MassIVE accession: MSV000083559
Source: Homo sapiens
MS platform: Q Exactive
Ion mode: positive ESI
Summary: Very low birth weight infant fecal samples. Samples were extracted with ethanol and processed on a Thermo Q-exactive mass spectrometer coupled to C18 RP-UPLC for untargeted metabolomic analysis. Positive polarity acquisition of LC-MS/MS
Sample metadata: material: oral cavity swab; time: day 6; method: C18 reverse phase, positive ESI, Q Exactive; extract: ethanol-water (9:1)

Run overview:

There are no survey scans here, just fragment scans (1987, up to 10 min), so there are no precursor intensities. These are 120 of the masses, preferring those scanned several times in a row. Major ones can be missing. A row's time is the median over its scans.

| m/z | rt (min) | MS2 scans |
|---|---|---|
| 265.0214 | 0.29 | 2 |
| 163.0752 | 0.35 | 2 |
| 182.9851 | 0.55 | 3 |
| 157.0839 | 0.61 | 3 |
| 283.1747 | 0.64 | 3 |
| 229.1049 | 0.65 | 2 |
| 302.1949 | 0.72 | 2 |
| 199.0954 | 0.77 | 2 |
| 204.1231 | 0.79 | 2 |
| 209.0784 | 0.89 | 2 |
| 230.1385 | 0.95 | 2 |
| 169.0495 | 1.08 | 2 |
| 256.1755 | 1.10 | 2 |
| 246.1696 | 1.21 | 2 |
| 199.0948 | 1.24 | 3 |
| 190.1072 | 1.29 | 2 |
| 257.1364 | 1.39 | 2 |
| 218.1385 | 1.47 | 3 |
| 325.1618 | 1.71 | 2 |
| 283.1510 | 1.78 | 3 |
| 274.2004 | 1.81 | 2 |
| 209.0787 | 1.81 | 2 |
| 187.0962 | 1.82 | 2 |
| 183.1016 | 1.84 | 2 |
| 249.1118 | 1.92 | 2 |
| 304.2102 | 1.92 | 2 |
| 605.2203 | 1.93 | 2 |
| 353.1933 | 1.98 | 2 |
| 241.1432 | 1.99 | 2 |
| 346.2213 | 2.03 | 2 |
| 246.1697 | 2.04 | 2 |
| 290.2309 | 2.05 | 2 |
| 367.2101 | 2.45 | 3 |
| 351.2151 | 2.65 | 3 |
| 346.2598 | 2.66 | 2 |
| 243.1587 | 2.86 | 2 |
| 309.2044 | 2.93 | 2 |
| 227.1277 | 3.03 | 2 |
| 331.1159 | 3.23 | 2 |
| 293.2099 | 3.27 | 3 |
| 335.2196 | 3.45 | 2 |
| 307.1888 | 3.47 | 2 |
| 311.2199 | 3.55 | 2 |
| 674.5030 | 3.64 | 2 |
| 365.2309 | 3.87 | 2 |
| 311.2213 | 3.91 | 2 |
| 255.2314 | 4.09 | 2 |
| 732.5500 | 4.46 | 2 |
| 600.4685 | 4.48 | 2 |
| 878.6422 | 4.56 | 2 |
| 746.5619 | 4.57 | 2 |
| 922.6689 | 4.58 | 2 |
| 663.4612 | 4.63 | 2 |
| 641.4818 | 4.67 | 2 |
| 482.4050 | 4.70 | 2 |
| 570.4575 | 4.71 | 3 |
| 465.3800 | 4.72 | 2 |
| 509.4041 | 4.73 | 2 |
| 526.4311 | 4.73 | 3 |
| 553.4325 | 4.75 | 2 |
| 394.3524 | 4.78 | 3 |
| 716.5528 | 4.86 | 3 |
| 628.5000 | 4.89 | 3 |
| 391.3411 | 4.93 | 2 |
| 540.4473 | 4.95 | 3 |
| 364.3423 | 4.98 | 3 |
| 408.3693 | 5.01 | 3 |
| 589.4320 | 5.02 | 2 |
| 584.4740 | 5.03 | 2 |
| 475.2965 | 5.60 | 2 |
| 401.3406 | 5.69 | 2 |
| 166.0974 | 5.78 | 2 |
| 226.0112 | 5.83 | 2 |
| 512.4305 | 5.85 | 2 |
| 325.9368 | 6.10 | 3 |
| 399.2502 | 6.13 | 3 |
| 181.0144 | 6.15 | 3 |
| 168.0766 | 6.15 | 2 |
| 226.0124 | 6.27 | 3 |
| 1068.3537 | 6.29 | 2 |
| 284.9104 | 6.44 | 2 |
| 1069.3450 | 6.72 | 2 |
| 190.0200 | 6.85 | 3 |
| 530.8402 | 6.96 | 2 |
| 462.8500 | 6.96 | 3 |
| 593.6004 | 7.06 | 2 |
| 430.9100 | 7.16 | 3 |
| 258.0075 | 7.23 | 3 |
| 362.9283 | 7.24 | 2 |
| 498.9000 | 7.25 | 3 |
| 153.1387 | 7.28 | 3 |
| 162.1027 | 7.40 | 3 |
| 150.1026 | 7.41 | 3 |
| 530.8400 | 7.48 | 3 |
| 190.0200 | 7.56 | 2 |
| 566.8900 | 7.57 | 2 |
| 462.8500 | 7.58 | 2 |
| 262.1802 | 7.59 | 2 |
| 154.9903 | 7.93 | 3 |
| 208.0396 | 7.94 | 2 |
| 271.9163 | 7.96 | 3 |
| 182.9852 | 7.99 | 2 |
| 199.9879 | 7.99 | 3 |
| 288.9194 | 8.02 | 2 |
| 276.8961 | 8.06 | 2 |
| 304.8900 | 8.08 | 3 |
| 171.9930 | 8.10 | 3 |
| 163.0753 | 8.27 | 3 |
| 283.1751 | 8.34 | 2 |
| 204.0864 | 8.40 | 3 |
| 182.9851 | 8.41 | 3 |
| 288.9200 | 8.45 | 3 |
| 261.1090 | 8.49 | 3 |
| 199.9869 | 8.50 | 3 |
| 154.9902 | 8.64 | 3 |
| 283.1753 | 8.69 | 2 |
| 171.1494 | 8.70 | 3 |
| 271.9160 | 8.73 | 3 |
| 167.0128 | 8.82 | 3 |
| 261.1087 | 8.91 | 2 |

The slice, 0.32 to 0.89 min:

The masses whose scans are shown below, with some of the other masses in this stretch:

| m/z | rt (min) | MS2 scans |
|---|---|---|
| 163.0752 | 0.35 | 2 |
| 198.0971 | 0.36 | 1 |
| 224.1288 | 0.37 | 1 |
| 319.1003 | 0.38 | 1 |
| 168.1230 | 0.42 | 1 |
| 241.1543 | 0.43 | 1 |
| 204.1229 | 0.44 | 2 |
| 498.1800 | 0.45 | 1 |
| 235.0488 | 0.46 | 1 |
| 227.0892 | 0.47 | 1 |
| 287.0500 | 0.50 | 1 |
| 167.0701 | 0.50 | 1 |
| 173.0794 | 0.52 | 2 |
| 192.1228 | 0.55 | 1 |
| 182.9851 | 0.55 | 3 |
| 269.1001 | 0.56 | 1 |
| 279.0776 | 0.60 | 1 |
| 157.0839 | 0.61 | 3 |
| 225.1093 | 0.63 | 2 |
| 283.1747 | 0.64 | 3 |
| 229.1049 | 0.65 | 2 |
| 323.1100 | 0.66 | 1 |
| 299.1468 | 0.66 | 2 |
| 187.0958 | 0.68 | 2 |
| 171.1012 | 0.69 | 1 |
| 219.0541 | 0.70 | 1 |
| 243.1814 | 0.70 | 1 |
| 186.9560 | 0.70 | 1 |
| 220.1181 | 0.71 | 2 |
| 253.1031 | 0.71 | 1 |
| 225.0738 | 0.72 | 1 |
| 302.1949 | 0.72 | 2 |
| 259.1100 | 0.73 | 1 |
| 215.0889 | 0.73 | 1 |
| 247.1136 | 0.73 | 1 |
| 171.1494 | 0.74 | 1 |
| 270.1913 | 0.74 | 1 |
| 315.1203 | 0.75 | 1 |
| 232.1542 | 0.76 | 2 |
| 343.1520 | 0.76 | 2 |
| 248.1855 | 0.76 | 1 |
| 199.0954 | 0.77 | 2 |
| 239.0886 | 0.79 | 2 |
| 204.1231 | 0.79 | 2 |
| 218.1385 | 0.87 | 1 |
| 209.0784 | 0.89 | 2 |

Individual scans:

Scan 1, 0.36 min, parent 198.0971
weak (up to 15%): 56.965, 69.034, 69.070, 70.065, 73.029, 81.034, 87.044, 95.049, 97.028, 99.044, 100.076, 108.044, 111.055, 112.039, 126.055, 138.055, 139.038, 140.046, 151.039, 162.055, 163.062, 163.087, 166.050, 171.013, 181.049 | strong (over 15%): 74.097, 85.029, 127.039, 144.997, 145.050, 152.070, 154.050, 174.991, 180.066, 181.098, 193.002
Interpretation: The ion is C6H16NO6+. (p = 0.97)

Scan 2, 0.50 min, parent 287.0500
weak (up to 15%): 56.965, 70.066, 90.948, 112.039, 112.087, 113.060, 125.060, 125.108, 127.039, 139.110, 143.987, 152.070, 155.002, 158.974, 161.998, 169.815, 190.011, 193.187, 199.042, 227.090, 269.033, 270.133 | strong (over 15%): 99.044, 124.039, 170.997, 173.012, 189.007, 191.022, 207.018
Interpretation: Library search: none. No confident formula. Low-mass fragments fit 112.039 C5H6NO2+, 99.044 C5H7O2+, 70.066 C4H8N+.

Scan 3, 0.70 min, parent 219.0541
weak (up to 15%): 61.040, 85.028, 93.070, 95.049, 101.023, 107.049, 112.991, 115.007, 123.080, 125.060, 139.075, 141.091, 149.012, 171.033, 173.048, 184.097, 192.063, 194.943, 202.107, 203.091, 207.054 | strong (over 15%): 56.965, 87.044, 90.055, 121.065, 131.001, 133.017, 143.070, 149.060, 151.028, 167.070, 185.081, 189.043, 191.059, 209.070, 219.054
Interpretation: Probably not a sample metabolite as such: calcium adduct ion, CaC7H15O5+. A better scan would help confirm this. (p = 0.95)

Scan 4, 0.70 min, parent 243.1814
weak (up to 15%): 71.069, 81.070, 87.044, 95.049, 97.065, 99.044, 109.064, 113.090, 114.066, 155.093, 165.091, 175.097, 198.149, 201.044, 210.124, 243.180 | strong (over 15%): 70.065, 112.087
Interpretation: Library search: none. Ranked ion formulas (unconfirmed): C11H23N4O2+, score 0.22. Low-mass fragments fit 70.065 C4H8N+. Commonly read as 70.065 (proline immonium), though other structures fit.

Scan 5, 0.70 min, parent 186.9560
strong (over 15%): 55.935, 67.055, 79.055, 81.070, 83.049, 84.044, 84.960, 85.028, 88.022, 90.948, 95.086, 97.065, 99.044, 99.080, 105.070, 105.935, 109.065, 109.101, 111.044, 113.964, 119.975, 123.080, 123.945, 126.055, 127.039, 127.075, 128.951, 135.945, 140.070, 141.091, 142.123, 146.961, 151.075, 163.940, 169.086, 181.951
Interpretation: Likely inorganic or metal-containing ion. (p = 0.80)

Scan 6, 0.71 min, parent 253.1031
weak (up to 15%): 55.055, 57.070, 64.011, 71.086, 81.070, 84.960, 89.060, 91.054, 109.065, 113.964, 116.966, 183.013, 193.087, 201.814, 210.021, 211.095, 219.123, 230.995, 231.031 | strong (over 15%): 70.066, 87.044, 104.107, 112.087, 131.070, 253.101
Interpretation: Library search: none. No confident formula. Low-mass fragments fit 89.060 C4H9O2+, 87.044 C4H7O2+, 81.070 C6H9+, 71.086 C5H11+.

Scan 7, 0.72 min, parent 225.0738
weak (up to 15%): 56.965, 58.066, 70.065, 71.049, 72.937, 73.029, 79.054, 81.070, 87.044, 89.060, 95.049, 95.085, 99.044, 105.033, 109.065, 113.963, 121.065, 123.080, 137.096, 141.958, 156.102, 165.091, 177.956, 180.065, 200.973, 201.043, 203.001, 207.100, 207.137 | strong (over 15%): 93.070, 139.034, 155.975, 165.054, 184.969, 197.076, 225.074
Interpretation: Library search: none. No confident formula. Low-mass fragments fit 95.049 C6H7O+, 93.070 C7H9+, 73.029 C3H5O2+, 70.065 C4H8N+, 58.066 C3H8N+. Commonly read as 70.065 (proline immonium), though other structures fit.

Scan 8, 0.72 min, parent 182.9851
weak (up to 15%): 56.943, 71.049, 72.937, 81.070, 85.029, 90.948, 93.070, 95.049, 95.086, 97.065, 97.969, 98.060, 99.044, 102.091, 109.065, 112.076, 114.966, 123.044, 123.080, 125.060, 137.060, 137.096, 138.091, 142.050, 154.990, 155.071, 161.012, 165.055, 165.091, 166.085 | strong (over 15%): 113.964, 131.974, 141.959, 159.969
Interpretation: Probably not a sample metabolite as such: iron adduct ion, FeC5H7N2O2+. A better scan would help confirm this. (p = 0.92)

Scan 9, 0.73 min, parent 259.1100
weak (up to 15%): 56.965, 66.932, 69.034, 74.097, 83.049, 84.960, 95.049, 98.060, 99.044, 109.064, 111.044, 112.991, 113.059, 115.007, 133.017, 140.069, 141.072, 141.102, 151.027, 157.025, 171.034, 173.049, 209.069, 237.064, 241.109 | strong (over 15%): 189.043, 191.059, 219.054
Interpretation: Likely metal adduct ion. (p = 0.62)

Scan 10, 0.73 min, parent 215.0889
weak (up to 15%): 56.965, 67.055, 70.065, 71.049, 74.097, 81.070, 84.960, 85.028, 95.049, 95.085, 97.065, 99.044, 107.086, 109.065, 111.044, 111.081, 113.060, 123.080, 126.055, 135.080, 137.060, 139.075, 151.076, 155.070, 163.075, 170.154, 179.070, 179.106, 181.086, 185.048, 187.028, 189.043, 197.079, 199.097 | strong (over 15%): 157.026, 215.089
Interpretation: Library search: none. No confident formula. Losses from the precursor: H2O to 197.079. Low-mass fragments fit 71.049 C4H7O+, 70.065 C4H8N+.

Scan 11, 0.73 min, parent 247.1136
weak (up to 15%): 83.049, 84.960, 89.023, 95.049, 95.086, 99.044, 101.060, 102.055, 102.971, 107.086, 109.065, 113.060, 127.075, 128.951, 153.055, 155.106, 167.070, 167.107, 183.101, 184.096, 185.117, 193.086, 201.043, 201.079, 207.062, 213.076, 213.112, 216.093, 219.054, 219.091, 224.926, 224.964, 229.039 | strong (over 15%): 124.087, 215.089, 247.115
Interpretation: Best ion formula, uncertain: C9H20NaO6+. A better scan would help confirm this. (p = 0.72)

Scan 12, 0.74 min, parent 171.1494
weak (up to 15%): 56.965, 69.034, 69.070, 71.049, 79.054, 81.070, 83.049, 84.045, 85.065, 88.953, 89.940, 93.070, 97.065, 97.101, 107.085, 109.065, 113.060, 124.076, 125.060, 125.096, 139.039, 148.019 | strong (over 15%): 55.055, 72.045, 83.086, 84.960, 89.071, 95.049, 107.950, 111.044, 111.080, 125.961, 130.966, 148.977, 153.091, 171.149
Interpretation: Best ion formula, uncertain: C9H19N2O+. A better scan would help confirm this.

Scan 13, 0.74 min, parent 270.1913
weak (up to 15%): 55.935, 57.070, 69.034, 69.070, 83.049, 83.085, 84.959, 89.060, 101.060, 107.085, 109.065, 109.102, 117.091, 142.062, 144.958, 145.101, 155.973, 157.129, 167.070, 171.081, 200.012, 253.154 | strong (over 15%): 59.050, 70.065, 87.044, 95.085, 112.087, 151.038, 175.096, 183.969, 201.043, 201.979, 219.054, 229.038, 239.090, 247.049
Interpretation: Best ion formula, uncertain: C12H24N5O2+. A better scan would help confirm this.

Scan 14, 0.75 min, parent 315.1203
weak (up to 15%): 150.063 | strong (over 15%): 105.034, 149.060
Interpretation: Likely Diethylene glycol dibenzoate, O=C(OCCOCCOC(=O)c1ccccc1)c1ccccc1 (C18H18O5, [M+H]+). (p = 0.84).
Ranked candidates for C18H18O5 [M+H]+: Diethylene glycol dibenzoate, O=C(OCCOCCOC(=O)c1ccccc1)c1ccccc1 0.84; something else 0.16

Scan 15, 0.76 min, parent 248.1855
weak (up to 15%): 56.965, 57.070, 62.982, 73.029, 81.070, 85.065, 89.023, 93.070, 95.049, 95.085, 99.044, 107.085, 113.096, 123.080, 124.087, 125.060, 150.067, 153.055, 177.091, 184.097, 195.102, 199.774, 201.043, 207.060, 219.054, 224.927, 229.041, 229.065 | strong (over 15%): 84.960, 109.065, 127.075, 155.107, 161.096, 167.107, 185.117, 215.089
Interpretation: Ion C12H26NO4+, likely [M+NH4]+ of C12H22O4; structure open.

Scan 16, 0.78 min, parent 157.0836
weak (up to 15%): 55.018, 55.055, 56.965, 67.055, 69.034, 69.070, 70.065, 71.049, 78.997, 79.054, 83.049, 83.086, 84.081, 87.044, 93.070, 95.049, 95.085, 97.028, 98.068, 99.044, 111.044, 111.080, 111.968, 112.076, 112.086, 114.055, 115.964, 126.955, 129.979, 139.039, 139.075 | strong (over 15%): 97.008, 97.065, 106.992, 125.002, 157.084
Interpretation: Best ion formula, uncertain: C6H14NaO3+. A better scan would help confirm this.

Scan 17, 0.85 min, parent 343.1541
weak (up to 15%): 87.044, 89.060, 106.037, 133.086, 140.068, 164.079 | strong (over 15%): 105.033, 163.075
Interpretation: Tentatively Di(propylene glycol) dibenzoate, CC(COCC(C)OC(=O)c1ccccc1)OC(=O)c1ccccc1 (C20H22O5, [M+H]+). (p = 0.60). Class: Benzene and substituted derivatives.
Ranked candidates for C20H22O5 [M+H]+: Di(propylene glycol) dibenzoate, CC(COCC(C)OC(=O)c1ccccc1)OC(=O)c1ccccc1 0.60; 2-(2-benzoyloxypropoxy)propyl benzoate, CC(COC(=O)c1ccccc1)OCC(C)OC(=O)c1ccccc1 0.11; 3-(3-benzoyloxypropoxy)propyl benzoate, O=C(OCCCOCCCOC(=O)c1ccccc1)c1ccccc1 0.10; 2-(1-benzoyloxypropan-2-yloxy)propyl benzoate, CC(COC(=O)c1ccccc1)OC(C)COC(=O)c1ccccc1 0.09; something else 0.10

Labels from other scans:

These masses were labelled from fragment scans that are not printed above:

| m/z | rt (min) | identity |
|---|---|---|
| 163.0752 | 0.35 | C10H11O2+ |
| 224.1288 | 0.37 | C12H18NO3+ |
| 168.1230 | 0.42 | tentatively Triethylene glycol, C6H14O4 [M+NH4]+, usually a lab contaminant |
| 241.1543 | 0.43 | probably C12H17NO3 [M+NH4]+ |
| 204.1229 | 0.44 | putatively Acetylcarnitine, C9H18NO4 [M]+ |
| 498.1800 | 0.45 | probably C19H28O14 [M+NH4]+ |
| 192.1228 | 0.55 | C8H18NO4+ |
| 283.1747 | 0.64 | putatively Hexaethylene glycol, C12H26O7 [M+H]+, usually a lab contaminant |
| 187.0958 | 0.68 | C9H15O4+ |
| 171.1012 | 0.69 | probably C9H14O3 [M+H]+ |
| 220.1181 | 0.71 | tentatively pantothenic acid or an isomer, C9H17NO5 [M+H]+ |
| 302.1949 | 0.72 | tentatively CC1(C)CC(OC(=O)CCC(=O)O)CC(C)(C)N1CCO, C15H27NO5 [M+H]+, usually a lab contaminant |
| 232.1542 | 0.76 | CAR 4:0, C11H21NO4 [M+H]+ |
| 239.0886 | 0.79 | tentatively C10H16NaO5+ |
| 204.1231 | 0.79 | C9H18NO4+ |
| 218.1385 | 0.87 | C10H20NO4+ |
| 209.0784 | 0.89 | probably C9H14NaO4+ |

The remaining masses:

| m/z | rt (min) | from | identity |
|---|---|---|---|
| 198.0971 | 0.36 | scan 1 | C6H16NO6+ |
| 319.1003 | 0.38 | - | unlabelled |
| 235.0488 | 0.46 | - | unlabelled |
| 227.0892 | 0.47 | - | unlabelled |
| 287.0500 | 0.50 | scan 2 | unlabelled |
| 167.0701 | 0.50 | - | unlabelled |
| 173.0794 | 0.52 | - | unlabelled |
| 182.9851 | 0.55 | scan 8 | probably an iron adduct ion |
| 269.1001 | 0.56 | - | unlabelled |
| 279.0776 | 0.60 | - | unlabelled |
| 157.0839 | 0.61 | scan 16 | tentatively C6H14NaO3+ |
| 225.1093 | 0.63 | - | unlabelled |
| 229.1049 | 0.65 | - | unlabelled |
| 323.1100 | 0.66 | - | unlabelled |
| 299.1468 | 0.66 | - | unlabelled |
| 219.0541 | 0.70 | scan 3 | probably a calcium adduct ion |
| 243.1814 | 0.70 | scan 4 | unlabelled |
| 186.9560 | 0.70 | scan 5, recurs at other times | probably an inorganic or metal-containing ion (perhaps background, or a peak's tail) |
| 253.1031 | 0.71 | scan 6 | unlabelled |
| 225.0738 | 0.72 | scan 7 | unlabelled |
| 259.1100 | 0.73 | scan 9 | probably a metal adduct ion |
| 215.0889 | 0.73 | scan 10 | unlabelled |
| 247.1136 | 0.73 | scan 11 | tentatively C9H20NaO6+ |
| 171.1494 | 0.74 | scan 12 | tentatively C9H19N2O+ |
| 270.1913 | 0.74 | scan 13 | tentatively C12H24N5O2+ |
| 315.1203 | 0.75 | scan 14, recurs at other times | likely Diethylene glycol dibenzoate, C18H18O5 [M+H]+, usually a lab contaminant (perhaps background, or a peak's tail) |
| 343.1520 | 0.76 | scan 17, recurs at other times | tentatively Di(propylene glycol) dibenzoate, C20H22O5 [M+H]+, usually a lab contaminant (perhaps background, or a peak's tail) |
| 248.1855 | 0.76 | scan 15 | probably C12H22O4 [M+NH4]+ |
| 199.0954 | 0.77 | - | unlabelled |